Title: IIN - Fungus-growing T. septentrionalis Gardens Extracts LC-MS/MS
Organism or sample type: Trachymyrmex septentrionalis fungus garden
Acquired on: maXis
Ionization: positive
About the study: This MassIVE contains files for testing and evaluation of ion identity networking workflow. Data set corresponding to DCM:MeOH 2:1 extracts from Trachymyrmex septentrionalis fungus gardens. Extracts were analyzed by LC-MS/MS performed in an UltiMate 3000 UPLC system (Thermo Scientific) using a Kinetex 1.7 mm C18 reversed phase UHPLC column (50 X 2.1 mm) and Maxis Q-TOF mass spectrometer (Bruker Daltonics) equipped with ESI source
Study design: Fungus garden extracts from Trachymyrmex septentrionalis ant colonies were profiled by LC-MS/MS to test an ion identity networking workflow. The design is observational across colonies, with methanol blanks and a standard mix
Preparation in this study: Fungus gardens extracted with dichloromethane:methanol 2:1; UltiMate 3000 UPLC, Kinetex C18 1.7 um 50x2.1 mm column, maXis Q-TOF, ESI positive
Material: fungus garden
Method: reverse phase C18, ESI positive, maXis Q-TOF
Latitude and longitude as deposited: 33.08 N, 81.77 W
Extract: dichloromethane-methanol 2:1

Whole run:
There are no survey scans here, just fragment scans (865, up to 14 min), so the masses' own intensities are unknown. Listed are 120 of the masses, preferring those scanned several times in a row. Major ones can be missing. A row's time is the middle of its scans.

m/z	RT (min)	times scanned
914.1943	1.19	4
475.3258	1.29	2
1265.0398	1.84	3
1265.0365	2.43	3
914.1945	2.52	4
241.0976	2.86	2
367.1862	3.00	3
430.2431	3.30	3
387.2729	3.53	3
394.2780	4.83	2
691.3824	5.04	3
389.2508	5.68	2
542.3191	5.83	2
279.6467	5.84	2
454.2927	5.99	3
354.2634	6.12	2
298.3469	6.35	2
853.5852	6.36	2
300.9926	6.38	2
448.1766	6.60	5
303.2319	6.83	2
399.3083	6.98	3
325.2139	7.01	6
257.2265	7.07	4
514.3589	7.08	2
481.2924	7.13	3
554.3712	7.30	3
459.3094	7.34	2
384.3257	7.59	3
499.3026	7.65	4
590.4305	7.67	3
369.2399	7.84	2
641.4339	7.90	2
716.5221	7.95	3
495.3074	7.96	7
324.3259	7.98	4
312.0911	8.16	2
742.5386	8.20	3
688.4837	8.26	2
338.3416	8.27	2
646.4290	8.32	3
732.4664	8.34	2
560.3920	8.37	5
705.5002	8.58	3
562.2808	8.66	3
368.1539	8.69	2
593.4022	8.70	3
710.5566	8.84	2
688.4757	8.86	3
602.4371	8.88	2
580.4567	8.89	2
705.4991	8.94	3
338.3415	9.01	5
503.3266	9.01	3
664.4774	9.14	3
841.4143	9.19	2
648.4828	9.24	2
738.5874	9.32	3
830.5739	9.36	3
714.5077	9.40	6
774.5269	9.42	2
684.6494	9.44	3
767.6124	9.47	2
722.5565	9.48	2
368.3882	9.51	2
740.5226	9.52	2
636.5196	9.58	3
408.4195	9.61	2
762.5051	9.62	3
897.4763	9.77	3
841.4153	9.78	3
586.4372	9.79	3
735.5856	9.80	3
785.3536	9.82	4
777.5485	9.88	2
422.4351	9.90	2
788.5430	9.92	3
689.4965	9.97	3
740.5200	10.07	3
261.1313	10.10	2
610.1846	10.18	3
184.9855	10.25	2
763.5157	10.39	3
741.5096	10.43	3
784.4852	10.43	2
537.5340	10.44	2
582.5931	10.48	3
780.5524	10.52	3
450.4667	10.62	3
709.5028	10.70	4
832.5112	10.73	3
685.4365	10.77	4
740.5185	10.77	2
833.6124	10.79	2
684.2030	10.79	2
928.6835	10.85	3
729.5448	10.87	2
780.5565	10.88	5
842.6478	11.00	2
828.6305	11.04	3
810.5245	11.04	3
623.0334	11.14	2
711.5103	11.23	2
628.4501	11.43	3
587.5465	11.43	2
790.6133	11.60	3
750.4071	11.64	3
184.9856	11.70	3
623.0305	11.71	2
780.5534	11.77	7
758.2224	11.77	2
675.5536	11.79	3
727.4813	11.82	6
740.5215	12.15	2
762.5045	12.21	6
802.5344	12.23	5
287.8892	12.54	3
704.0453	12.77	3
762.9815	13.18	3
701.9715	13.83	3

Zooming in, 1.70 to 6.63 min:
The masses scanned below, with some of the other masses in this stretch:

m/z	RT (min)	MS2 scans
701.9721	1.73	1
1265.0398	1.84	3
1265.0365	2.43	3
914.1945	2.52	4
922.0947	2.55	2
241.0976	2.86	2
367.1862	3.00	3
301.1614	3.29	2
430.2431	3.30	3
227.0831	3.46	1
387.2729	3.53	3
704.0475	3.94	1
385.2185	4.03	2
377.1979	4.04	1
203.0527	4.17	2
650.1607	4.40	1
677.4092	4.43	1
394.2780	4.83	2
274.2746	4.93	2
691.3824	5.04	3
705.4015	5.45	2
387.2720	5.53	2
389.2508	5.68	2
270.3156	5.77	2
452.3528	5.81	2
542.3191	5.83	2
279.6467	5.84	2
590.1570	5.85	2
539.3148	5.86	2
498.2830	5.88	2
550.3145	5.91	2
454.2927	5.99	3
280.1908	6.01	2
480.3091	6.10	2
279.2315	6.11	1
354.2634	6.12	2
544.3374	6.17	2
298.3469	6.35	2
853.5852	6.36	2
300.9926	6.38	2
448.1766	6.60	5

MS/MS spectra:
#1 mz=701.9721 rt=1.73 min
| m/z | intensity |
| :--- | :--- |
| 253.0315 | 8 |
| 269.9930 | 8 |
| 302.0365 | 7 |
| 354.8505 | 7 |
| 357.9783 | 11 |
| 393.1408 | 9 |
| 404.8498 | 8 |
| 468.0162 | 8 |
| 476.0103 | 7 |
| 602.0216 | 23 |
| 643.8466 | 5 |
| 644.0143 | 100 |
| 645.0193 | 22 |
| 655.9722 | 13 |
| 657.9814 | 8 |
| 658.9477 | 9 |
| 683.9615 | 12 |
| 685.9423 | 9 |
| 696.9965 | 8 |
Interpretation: Best formula C22H15BrFN9O10 as [M+K]+; not identified further.
Assigned peaks:
685.9423 C21H11BrFKN9O10+ loss of CH4
683.9615 C22H13BrFKN9O9+ loss of H2O
657.9814 C21H15BrFKN9O8+ loss of CO2
655.9722 C21H13BrFKN9O8+ loss of CH2O2
644.0143 C22H15BrN9O10+ loss of FK
602.0216 C21H14BrFN9O7+ loss of CHKO3

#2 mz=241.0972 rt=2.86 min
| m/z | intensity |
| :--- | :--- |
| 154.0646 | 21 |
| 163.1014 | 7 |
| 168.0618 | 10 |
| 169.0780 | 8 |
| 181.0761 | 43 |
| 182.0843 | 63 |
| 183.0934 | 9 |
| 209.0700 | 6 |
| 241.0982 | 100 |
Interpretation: Likely formula C14H12N2O2 ([M+H]+, ion C14H13N2O2+). (p = 0.90).
Assigned peaks:
241.0982 precursor
209.0700 C13H9N2O+ loss of CH4O
181.0761 C12H9N2+ loss of C2H4O2
154.0646 C11H8N+ loss of C3H5NO2

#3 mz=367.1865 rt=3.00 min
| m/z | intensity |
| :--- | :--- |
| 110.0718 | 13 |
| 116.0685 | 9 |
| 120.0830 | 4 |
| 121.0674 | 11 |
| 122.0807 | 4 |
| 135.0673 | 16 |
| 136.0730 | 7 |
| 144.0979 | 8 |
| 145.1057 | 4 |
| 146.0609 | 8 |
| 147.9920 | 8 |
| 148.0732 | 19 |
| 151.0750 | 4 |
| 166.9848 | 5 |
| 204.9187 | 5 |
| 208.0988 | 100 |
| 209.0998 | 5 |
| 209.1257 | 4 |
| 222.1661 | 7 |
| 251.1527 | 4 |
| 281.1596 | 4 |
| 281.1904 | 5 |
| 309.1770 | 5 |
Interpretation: Likely formula C18H26N2O6 ([M+H]+, ion C18H27N2O6+).

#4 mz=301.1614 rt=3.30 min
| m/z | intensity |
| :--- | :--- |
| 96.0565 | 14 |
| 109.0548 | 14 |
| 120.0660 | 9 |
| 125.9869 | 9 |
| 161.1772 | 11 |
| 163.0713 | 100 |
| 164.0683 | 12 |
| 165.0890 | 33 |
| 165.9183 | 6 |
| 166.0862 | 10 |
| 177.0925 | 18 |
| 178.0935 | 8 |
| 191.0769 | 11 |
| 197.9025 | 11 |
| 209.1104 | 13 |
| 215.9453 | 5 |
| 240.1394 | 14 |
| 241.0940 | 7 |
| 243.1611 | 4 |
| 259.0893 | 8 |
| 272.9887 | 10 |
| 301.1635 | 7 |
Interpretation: Low-mass fragments fit 120.0660 C4H10NO3+.

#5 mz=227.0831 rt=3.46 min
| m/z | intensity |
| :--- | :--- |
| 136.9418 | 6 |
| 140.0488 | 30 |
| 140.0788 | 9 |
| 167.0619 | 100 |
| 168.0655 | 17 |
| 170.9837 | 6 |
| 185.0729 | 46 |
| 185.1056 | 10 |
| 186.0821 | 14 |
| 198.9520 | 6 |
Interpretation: Best ion formula, uncertain: C13H11N2O2+. A better scan would help confirm this.

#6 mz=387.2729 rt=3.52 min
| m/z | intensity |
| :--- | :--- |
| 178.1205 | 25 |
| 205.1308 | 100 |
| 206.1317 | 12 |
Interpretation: Ion formula C20H36N4NaO2+; adduct and structure open. (p = 0.98).
Assigned peaks:
205.1308 C10H18N2NaO+ loss of C10H18N2O
178.1205 C9H17NNaO+

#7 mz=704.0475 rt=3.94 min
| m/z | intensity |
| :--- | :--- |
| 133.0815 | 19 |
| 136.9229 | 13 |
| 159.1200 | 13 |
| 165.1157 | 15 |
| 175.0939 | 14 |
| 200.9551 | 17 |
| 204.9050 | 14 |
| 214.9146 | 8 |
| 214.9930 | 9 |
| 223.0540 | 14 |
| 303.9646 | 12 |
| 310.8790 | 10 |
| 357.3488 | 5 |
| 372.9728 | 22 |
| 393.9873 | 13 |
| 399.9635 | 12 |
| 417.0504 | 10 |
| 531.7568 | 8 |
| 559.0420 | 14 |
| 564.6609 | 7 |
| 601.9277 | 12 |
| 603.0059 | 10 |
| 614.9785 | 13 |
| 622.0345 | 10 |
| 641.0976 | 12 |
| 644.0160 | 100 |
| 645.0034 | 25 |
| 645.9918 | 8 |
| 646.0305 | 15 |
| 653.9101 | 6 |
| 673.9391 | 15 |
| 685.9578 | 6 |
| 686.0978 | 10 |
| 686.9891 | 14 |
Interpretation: Best formula C34H16BrF2N7O4 as [M+H]+; not identified further.
Assigned peaks:
136.9229 C2H2BrO2+

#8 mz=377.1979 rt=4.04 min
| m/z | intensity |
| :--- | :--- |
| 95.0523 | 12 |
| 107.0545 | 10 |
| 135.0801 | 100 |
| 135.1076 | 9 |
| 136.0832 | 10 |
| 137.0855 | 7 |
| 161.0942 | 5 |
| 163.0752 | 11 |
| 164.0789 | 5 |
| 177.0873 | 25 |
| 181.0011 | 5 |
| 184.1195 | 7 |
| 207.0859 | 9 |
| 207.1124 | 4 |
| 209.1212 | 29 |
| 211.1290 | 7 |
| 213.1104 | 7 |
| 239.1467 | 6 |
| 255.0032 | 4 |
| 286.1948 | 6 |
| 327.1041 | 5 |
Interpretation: [M+H]+ of C21H28O6; best candidate, uncertain: Bisphenol A bis(2,3-dihydroxypropyl) ether, CC(C)(c1ccc(OCC(O)CO)cc1)c1ccc(OCC(O)CO)cc1. (p = 0.52).
Assigned peaks:
239.1467 C10H23O6+ loss of C11H6
213.1104 C11H17O4+ loss of C10H12O2
207.0859 C8H15O6+ loss of C13H14
163.0752 C10H11O2+
135.0801 C9H11O+
Candidates for C21H28O6 [M+H]+, with the chance of each:
Bisphenol A bis(2,3-dihydroxypropyl) ether, CC(C)(c1ccc(OCC(O)CO)cc1)c1ccc(OCC(O)CO)cc1: 0.52
something else: 0.48

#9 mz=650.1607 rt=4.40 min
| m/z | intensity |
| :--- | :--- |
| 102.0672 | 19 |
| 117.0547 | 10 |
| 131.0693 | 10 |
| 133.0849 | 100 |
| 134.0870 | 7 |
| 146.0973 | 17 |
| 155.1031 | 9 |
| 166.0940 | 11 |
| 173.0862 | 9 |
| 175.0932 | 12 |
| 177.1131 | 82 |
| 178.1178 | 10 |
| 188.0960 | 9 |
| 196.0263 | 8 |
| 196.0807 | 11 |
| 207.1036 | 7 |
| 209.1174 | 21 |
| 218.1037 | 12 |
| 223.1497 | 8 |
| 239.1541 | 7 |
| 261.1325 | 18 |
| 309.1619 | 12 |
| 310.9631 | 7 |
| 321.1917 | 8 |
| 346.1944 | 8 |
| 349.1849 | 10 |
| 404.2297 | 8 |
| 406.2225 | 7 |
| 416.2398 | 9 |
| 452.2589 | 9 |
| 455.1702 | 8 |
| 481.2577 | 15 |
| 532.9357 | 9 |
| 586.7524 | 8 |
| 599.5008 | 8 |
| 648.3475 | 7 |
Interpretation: Low-mass fragments fit 146.0973 C10H12N+, 117.0547 C5H9O3+.

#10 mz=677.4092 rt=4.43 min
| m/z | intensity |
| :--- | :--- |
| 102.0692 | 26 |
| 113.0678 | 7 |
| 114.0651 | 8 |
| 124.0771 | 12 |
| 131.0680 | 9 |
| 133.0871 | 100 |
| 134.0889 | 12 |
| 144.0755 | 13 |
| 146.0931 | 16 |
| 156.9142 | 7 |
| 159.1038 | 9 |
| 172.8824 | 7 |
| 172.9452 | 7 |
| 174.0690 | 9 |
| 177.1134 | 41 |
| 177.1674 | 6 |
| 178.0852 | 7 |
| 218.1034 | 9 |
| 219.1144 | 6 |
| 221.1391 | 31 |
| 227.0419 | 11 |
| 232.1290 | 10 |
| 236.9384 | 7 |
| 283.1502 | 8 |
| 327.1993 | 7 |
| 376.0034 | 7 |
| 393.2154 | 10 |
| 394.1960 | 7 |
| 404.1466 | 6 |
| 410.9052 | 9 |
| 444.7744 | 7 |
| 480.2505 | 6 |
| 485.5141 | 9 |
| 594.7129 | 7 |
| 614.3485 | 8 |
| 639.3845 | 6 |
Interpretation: Low-mass fragments fit 144.0755 C5H10N3O2+, 114.0651 C4H8N3O+.

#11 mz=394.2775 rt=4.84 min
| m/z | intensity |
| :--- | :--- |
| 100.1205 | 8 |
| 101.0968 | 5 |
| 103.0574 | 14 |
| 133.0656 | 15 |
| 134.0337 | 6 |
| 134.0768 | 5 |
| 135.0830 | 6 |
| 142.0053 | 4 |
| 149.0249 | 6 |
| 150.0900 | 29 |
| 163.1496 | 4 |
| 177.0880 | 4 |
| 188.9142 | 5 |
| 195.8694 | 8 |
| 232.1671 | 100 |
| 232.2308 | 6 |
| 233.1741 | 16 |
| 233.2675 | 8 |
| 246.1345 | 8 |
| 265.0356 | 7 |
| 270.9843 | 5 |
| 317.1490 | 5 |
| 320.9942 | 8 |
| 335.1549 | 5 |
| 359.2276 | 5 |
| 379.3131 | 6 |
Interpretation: Low-mass fragments fit 101.0968 C6H13O+. Candidate ion formulas, none certain: C19H40NO7+ 0.17.

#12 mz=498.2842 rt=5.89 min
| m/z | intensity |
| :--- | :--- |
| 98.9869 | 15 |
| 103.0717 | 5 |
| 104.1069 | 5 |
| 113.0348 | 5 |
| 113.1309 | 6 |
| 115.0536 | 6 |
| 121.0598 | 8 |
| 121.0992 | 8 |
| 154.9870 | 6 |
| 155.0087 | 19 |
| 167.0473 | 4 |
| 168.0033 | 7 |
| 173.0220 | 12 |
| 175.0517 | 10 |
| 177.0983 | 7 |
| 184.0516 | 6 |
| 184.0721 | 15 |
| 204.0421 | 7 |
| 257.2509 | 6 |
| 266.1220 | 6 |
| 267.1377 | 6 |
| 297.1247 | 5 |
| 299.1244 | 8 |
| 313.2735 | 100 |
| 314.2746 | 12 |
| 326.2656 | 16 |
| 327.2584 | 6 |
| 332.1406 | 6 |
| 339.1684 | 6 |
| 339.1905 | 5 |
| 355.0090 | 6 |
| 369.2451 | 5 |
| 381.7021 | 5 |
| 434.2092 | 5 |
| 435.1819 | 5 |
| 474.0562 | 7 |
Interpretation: Tentatively the lipid LPS 16:0 (C22H44NO9P, [M+H]+). (p = 0.52).
Assigned peaks:
339.1905 C15H32O6P+ loss of C7H13NO3
313.2735 C19H37O3+ loss of C3H8NO6P
299.1244 C11H24O7P+ loss of C11H21NO2
204.0421 C7H11NO4P+
184.0721 C5H15NO4P+
175.0517 C7H12O3P+
167.0473 C5H12O4P+
115.0536 C9H7+
113.0348 C2H10O3P+
104.1069 C5H14NO+

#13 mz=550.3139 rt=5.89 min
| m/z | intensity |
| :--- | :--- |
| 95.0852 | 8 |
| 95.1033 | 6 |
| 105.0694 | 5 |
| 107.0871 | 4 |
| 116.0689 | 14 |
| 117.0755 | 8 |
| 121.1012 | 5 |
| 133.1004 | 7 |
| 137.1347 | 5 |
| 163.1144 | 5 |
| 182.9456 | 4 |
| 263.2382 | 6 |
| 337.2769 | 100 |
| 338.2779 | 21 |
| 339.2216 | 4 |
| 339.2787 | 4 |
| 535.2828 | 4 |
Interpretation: Low-mass fragments fit 121.1012 C9H13+, 95.0852 C7H11+.

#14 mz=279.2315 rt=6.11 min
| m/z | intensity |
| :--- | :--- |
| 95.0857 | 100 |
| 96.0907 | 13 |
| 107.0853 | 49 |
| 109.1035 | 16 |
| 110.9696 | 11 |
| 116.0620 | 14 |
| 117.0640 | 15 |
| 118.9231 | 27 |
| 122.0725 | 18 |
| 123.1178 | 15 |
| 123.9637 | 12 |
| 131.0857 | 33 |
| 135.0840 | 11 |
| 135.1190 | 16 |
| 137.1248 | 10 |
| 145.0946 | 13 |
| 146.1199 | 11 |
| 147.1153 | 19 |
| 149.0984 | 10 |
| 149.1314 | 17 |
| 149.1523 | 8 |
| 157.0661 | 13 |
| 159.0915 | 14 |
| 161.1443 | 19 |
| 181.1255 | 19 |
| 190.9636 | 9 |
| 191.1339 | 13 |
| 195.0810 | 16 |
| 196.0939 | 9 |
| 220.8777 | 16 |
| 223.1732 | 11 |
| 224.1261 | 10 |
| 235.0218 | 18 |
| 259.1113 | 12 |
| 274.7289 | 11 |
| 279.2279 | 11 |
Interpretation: Ion formula C18H31O2+; adduct and structure open. Some main peaks are unassigned, so the spectrum may be mixed.

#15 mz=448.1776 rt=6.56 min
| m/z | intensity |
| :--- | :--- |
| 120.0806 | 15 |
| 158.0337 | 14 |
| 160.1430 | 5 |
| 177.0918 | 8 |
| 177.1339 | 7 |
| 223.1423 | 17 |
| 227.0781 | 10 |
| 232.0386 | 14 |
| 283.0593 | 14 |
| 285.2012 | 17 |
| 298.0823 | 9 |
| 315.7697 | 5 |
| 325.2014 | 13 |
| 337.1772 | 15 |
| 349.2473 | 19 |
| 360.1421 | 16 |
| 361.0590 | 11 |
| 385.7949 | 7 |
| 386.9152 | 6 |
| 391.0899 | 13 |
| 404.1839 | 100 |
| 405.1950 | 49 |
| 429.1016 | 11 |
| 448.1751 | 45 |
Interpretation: Low-mass fragments fit 160.1430 C7H18N3O+, 120.0806 C8H10N+.

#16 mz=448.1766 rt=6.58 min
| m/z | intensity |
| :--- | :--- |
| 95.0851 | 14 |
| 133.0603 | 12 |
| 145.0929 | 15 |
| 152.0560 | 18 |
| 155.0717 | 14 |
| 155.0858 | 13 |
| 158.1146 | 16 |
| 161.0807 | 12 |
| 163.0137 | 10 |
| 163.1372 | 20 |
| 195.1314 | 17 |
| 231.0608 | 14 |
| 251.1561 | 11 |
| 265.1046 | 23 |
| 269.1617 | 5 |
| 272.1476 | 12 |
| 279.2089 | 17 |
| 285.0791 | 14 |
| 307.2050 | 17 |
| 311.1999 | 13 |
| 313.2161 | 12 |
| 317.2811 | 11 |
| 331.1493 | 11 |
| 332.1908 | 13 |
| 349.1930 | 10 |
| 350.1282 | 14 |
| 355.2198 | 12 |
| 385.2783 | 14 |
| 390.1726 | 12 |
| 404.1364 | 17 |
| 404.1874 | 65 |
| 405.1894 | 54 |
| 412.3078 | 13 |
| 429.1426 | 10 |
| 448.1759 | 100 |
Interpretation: Mass differences fit CO2 to 404.1874, C6H8O6 to 272.1476. Low-mass fragments fit 155.0858 C12H11+.

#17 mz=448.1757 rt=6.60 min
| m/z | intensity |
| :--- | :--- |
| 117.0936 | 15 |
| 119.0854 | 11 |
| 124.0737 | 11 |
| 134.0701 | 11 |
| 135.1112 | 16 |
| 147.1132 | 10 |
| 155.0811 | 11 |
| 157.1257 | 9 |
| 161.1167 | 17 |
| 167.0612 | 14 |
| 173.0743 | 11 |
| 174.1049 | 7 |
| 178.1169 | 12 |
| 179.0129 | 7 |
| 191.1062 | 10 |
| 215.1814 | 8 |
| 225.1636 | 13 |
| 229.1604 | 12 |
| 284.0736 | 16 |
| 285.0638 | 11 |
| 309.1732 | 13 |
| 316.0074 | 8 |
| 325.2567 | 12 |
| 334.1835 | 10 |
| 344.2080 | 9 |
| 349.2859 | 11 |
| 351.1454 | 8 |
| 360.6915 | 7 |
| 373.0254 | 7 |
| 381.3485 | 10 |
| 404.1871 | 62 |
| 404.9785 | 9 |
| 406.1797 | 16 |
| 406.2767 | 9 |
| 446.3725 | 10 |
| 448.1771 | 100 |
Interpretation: Mass differences fit CO2 to 404.1871. Low-mass fragments fit 119.0854 C9H11+.

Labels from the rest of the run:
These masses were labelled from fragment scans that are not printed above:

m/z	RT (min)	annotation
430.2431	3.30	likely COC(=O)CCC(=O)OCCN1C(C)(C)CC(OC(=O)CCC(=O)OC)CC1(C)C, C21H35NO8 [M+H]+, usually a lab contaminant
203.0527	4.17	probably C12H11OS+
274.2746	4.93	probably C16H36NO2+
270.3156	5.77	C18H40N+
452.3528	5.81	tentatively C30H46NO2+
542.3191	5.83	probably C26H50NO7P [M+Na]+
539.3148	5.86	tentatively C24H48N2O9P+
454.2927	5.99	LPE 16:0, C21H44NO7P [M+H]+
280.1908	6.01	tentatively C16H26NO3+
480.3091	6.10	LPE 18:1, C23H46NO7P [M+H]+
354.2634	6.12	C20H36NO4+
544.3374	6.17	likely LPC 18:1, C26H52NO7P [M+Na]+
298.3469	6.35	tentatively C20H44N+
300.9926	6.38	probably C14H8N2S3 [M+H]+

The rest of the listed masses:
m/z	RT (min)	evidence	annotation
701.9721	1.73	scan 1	probably C22H15BrFN9O10 [M+K]+
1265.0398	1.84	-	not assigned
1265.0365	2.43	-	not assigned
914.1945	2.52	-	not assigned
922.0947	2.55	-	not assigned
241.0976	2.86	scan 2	probably C14H12N2O2 [M+H]+
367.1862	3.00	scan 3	probably C18H26N2O6 [M+H]+
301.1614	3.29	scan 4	not assigned
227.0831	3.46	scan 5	tentatively C13H11N2O2+
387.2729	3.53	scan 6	C20H36N4NaO2+
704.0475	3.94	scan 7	probably C34H16BrF2N7O4 [M+H]+
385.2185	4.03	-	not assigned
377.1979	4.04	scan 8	tentatively Bisphenol A bis(2,3-dihydroxypropyl) ether, C21H28O6 [M+H]+, usually a lab contaminant
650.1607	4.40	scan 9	not assigned
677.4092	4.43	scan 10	not assigned
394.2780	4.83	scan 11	not assigned
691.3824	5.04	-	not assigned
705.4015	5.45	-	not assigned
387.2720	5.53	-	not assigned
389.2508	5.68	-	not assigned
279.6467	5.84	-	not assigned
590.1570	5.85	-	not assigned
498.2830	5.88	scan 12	tentatively LPS 16:0, C22H44NO9P [M+H]+
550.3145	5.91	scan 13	not assigned
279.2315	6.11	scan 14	probably C18H31O2+ (the spectrum may be mixed)
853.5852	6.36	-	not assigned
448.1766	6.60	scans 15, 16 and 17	not assigned